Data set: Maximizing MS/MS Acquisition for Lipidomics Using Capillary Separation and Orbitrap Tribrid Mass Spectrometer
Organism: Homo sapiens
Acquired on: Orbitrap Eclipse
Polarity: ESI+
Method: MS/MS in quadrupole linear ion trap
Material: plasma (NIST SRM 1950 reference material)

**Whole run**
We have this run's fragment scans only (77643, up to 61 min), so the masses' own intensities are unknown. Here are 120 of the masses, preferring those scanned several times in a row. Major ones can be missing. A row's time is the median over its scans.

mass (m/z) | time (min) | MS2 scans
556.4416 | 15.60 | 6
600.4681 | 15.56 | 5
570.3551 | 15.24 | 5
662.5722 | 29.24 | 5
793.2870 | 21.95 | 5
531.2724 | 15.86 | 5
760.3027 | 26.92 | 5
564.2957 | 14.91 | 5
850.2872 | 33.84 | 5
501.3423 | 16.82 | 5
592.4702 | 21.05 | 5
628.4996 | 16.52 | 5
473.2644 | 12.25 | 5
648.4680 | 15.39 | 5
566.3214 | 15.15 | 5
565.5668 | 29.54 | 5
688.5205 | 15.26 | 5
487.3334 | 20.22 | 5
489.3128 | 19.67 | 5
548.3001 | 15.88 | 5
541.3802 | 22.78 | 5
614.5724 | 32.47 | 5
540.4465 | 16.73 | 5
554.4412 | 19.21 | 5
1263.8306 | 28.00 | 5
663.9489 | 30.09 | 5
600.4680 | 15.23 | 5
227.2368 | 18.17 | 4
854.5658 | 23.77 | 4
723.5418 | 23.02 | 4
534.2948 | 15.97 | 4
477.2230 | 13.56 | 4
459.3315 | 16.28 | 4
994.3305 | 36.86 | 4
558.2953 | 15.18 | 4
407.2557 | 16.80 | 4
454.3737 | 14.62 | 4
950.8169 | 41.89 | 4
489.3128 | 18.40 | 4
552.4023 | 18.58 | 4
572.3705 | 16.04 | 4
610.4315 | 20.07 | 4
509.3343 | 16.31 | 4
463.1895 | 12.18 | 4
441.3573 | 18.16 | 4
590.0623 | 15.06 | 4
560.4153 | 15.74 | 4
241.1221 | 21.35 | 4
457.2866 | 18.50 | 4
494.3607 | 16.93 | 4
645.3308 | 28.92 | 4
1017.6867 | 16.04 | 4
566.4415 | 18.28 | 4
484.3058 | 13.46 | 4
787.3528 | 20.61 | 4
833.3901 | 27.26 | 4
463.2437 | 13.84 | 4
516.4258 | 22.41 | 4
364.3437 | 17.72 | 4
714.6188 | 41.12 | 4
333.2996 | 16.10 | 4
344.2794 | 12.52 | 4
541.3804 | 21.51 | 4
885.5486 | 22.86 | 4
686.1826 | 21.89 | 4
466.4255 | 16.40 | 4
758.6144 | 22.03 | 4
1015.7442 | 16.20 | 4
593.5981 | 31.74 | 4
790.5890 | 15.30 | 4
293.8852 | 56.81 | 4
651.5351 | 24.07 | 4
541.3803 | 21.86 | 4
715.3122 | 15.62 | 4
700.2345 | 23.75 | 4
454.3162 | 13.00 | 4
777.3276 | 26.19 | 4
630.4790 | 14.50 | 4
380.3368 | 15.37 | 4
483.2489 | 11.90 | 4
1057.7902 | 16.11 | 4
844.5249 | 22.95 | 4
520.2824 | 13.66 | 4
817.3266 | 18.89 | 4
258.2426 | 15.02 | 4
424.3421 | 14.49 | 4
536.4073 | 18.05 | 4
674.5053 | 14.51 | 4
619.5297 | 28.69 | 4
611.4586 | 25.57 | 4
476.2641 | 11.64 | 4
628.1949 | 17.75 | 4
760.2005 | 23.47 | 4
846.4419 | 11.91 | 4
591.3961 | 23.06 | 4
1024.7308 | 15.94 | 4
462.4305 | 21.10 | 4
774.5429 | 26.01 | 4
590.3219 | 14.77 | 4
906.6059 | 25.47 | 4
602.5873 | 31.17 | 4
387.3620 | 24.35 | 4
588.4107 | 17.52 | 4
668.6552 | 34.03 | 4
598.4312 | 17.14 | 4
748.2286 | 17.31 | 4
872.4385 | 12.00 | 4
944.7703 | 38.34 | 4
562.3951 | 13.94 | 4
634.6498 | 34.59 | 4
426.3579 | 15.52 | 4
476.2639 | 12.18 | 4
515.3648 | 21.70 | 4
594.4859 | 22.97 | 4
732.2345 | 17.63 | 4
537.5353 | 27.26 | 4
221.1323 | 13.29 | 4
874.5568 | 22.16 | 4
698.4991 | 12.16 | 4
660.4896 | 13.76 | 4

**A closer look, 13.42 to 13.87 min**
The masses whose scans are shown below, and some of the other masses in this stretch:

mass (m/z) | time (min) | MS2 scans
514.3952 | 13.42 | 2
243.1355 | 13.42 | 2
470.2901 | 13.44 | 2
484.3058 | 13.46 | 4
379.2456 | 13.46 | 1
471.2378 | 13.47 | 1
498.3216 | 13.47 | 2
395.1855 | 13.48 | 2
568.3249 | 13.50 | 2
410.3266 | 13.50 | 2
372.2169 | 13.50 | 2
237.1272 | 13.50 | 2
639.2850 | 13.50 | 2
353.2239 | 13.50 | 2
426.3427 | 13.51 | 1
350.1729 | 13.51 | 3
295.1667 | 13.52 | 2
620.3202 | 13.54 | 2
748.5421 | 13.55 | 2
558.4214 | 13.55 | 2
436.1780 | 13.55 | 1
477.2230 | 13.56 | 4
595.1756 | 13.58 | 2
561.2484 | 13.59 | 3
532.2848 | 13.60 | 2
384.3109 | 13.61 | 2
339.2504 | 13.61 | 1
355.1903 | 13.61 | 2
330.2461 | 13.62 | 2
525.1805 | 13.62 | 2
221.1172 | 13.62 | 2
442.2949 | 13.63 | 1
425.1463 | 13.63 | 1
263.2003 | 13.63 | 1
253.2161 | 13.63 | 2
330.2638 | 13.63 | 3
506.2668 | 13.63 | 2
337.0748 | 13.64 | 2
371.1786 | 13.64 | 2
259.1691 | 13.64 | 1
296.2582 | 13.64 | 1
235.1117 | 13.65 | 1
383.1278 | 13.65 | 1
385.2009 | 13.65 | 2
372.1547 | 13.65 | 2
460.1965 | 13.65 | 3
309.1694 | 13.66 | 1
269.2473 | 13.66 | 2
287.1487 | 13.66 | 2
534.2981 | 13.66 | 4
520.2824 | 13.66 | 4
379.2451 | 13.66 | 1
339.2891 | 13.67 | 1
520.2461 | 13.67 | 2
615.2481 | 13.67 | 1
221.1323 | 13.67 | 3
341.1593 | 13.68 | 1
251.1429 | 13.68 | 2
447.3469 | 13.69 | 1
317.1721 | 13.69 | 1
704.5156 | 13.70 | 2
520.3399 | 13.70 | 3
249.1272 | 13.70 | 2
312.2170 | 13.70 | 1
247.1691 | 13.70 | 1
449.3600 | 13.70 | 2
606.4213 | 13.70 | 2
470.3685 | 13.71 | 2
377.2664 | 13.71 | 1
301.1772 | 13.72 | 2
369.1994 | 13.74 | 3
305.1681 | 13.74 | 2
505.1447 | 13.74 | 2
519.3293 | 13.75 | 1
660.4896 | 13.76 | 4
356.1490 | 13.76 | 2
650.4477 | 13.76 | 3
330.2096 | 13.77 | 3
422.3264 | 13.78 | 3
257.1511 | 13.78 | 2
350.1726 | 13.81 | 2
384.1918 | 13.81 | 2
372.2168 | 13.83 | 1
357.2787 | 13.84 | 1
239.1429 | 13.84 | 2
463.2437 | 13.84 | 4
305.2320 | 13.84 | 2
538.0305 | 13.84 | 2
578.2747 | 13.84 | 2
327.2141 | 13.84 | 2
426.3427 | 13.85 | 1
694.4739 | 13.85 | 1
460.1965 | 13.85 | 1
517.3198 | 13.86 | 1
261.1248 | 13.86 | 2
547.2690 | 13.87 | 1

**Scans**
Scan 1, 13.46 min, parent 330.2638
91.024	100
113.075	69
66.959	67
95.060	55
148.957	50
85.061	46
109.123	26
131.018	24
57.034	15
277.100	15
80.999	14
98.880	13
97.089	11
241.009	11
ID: Tentative composition C18H36NO4+. Much of the strong signal is not assigned to this ion.

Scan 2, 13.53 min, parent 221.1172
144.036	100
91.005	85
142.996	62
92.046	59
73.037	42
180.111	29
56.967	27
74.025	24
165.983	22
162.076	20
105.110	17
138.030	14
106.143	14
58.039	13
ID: Tentative composition C13H17O3+. Much of the strong signal is not assigned to this ion.

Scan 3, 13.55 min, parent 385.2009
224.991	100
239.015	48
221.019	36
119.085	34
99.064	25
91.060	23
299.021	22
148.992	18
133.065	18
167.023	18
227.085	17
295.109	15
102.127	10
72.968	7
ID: No confident formula. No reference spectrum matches.

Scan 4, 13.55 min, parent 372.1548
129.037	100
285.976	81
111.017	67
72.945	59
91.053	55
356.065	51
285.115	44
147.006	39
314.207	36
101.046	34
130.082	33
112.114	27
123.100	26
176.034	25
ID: No confident formula. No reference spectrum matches.

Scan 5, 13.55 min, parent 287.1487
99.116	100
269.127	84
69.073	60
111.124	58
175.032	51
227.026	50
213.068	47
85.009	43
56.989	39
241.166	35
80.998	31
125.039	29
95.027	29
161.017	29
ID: No confident formula. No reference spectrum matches.

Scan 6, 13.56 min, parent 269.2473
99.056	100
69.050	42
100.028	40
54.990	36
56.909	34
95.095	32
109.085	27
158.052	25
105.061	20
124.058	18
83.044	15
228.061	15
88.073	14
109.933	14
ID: No confident formula. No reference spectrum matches.

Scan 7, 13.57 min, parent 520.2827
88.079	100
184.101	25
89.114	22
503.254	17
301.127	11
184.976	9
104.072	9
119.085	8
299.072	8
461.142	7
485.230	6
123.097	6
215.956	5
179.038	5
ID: Precursor loses NH3 to 503.254. No confident formula. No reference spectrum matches.

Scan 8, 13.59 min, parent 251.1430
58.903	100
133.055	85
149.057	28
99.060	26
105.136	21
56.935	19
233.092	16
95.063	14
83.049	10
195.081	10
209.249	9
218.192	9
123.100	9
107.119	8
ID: Precursor loses C4H8 to 195.081. No confident formula. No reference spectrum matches.

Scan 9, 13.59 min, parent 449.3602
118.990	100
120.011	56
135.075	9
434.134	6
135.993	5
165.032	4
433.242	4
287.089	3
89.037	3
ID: Ion formula C26H50NaO4+; adduct and structure open. This ion alone may not settle the call. Much of the strong signal is not assigned to this ion.

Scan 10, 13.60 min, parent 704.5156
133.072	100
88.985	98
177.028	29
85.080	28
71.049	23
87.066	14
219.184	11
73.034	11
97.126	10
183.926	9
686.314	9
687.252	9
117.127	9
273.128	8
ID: No confident formula. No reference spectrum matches.

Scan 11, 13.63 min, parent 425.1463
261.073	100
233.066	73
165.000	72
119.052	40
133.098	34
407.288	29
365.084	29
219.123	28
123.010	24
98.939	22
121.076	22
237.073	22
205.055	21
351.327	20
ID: No confident formula. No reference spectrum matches.

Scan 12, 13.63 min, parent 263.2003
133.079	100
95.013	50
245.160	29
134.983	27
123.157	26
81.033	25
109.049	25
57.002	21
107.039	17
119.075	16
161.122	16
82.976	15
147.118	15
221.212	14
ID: Tentative composition C17H27O2+. Much of the strong signal is not assigned to this ion.

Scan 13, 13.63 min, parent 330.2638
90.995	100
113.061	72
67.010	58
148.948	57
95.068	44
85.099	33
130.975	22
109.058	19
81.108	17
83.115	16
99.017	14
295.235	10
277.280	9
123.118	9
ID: Tentative composition C18H36NO4+. Much of the strong signal is not assigned to this ion.

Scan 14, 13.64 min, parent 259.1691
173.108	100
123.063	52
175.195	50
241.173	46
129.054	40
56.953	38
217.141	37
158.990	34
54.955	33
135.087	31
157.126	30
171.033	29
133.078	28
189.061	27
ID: No confident formula. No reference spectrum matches.

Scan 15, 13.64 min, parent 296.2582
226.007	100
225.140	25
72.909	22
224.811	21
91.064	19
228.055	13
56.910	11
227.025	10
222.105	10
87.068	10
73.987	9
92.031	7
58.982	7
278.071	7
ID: Tentative composition C18H34NO2+. Much of the strong signal is not assigned to this ion.

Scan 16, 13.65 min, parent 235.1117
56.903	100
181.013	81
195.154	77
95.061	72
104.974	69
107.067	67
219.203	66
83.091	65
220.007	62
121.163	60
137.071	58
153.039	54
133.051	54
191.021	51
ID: No confident formula. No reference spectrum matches.

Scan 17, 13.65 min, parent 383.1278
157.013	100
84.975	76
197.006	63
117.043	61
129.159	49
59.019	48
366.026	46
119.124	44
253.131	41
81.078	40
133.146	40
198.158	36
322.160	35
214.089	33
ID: No confident formula. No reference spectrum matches.

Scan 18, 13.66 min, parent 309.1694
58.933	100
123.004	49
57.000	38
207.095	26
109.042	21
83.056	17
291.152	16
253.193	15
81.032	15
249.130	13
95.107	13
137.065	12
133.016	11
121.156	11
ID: Tentative composition C17H25O5+. This scan alone may not settle the call. Much of the strong signal is not assigned to this ion.

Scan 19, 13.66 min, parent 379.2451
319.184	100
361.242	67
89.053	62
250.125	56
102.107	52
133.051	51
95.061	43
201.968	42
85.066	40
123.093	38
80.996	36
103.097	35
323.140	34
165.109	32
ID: No confident formula. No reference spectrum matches.

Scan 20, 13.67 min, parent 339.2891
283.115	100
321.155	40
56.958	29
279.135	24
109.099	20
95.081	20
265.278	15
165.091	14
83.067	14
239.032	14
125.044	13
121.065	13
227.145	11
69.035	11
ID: No confident formula. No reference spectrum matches.

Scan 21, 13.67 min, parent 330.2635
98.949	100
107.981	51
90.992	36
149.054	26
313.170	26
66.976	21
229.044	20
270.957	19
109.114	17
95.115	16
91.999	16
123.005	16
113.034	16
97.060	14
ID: Tentative composition C18H36NO4+. Much of the strong signal is not assigned to this ion.

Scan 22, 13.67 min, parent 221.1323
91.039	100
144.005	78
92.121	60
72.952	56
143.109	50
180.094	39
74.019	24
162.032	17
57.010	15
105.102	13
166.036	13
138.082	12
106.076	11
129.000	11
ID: No confident formula. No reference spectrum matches.

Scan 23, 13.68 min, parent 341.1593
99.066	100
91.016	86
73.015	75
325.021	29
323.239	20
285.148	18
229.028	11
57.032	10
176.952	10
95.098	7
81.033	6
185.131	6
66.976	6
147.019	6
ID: No confident formula. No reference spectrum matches.

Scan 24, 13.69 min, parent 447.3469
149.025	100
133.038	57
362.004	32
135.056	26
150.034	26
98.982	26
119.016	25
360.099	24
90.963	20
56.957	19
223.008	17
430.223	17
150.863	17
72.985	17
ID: Tentative composition C28H47O4+. Much of the strong signal is not assigned to this ion.

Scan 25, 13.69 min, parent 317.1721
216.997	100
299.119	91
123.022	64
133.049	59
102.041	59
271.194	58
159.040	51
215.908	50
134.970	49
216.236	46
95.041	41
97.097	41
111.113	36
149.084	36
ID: Tentative composition C17H26NaO4+.

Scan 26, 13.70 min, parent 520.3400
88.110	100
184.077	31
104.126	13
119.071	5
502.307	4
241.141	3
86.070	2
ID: Tentative composition C26H51NO7P+. Much of the strong signal is not assigned to this ion.

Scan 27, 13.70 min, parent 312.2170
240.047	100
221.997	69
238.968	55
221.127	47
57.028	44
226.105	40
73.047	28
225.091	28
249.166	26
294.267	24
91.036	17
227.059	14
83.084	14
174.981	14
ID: Tentative composition C17H30NO4+. Much of the strong signal is not assigned to this ion.

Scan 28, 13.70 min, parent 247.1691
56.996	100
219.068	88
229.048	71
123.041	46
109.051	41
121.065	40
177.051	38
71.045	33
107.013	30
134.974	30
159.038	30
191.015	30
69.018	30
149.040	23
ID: No confident formula. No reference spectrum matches.

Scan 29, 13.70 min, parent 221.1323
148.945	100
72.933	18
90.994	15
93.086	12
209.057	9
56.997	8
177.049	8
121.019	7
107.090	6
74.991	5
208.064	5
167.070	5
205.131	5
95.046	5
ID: No confident formula. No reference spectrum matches.

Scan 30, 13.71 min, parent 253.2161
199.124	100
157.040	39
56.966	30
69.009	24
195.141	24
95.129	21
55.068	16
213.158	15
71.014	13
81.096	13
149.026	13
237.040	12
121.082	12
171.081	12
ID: Tentative composition C16H29O2+. Much of the strong signal is not assigned to this ion.

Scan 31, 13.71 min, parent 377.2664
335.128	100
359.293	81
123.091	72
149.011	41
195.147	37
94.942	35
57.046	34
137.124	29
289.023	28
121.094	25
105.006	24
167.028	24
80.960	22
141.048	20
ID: No confident formula. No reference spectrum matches.

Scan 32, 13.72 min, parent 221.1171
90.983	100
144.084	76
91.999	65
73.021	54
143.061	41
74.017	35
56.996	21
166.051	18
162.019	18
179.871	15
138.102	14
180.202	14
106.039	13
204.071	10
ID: Ion formula C13H17O3+; adduct and structure open. This scan alone may not settle the call. Much of the strong signal is not assigned to this ion.

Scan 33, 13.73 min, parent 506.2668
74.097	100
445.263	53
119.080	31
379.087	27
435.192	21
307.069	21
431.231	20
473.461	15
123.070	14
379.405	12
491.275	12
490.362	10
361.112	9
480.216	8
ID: No confident formula. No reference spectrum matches.

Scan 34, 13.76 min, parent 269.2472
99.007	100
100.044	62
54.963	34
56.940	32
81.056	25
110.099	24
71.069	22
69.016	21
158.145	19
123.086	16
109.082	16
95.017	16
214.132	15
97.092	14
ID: No confident formula. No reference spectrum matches.

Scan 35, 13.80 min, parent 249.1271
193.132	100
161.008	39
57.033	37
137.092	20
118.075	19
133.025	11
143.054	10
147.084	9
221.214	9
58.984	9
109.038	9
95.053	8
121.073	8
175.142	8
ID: No confident formula. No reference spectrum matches.

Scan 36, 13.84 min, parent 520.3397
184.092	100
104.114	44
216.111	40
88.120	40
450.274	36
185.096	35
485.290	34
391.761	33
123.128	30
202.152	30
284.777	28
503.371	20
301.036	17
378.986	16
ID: Ion formula C26H51NO7P+; adduct and structure open. This scan alone may not settle the call. Much of the strong signal is not assigned to this ion.

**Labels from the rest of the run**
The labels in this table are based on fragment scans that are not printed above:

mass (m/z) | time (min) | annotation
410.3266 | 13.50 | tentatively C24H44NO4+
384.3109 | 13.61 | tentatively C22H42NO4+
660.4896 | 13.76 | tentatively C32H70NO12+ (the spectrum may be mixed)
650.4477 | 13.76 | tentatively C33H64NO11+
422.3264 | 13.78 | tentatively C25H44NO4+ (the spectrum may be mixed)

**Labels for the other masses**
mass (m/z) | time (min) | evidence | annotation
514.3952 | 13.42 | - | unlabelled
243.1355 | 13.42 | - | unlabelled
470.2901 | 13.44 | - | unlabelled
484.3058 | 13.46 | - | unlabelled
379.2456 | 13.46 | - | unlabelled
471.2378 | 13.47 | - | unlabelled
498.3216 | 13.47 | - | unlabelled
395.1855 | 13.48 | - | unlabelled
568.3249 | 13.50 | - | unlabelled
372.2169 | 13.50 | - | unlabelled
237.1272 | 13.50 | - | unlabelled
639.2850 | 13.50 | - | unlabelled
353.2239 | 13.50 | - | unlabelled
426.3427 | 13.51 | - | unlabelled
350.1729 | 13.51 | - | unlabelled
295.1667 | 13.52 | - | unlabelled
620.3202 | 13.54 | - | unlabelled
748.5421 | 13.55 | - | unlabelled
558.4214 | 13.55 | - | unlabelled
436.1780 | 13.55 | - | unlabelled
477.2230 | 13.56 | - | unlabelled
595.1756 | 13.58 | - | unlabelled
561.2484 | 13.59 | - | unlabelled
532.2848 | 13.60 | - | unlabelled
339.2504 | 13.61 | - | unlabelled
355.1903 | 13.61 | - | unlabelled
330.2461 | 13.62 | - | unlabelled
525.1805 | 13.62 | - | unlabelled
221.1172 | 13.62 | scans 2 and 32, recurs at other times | tentatively C13H17O3+ (the spectrum may be mixed) (perhaps background, or a peak's tail)
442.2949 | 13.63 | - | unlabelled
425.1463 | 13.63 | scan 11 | unlabelled
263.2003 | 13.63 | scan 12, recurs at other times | tentatively C17H27O2+ (the spectrum may be mixed) (perhaps background, or a peak's tail)
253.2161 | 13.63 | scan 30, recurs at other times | tentatively C16H29O2+ (the spectrum may be mixed) (perhaps background, or a peak's tail)
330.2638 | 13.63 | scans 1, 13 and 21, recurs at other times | tentatively C18H36NO4+ (the spectrum may be mixed) (perhaps background, or a peak's tail)
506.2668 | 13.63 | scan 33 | unlabelled
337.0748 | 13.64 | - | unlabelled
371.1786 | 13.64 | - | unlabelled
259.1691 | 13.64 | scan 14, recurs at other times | unlabelled (perhaps background, or a peak's tail)
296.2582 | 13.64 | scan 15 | tentatively C18H34NO2+ (the spectrum may be mixed)
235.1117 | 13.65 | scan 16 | unlabelled
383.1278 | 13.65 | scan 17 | unlabelled
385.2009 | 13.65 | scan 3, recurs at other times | unlabelled (perhaps background, or a peak's tail)
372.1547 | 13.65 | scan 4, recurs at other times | unlabelled (perhaps background, or a peak's tail)
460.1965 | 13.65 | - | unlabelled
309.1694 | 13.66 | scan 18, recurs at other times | tentatively C17H25O5+ (the spectrum may be mixed) (perhaps background, or a peak's tail)
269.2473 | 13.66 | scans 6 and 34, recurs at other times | unlabelled (perhaps background, or a peak's tail)
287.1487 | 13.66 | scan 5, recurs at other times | unlabelled (perhaps background, or a peak's tail)
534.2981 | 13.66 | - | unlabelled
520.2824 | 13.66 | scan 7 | unlabelled
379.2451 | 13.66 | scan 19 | unlabelled
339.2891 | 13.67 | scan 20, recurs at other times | unlabelled (perhaps background, or a peak's tail)
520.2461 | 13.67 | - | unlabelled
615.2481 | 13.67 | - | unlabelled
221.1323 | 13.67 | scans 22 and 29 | unlabelled
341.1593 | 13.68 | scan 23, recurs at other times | unlabelled (perhaps background, or a peak's tail)
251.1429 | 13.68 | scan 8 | unlabelled
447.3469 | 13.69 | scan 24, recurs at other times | tentatively C28H47O4+ (the spectrum may be mixed) (perhaps background, or a peak's tail)
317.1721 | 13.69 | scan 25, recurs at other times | tentatively C17H26NaO4+ (perhaps background, or a peak's tail)
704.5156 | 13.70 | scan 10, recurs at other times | unlabelled (perhaps background, or a peak's tail)
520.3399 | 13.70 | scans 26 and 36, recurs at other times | tentatively C26H51NO7P+ (the spectrum may be mixed) (perhaps background, or a peak's tail)
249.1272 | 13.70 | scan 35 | unlabelled
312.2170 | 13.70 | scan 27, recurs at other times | tentatively C17H30NO4+ (the spectrum may be mixed) (perhaps background, or a peak's tail)
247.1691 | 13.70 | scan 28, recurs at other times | unlabelled (perhaps background, or a peak's tail)
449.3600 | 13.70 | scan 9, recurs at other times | probably C26H50NaO4+ (the spectrum may be mixed) (perhaps background, or a peak's tail)
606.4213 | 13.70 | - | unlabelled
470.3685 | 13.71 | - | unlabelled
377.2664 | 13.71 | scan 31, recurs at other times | unlabelled (perhaps background, or a peak's tail)
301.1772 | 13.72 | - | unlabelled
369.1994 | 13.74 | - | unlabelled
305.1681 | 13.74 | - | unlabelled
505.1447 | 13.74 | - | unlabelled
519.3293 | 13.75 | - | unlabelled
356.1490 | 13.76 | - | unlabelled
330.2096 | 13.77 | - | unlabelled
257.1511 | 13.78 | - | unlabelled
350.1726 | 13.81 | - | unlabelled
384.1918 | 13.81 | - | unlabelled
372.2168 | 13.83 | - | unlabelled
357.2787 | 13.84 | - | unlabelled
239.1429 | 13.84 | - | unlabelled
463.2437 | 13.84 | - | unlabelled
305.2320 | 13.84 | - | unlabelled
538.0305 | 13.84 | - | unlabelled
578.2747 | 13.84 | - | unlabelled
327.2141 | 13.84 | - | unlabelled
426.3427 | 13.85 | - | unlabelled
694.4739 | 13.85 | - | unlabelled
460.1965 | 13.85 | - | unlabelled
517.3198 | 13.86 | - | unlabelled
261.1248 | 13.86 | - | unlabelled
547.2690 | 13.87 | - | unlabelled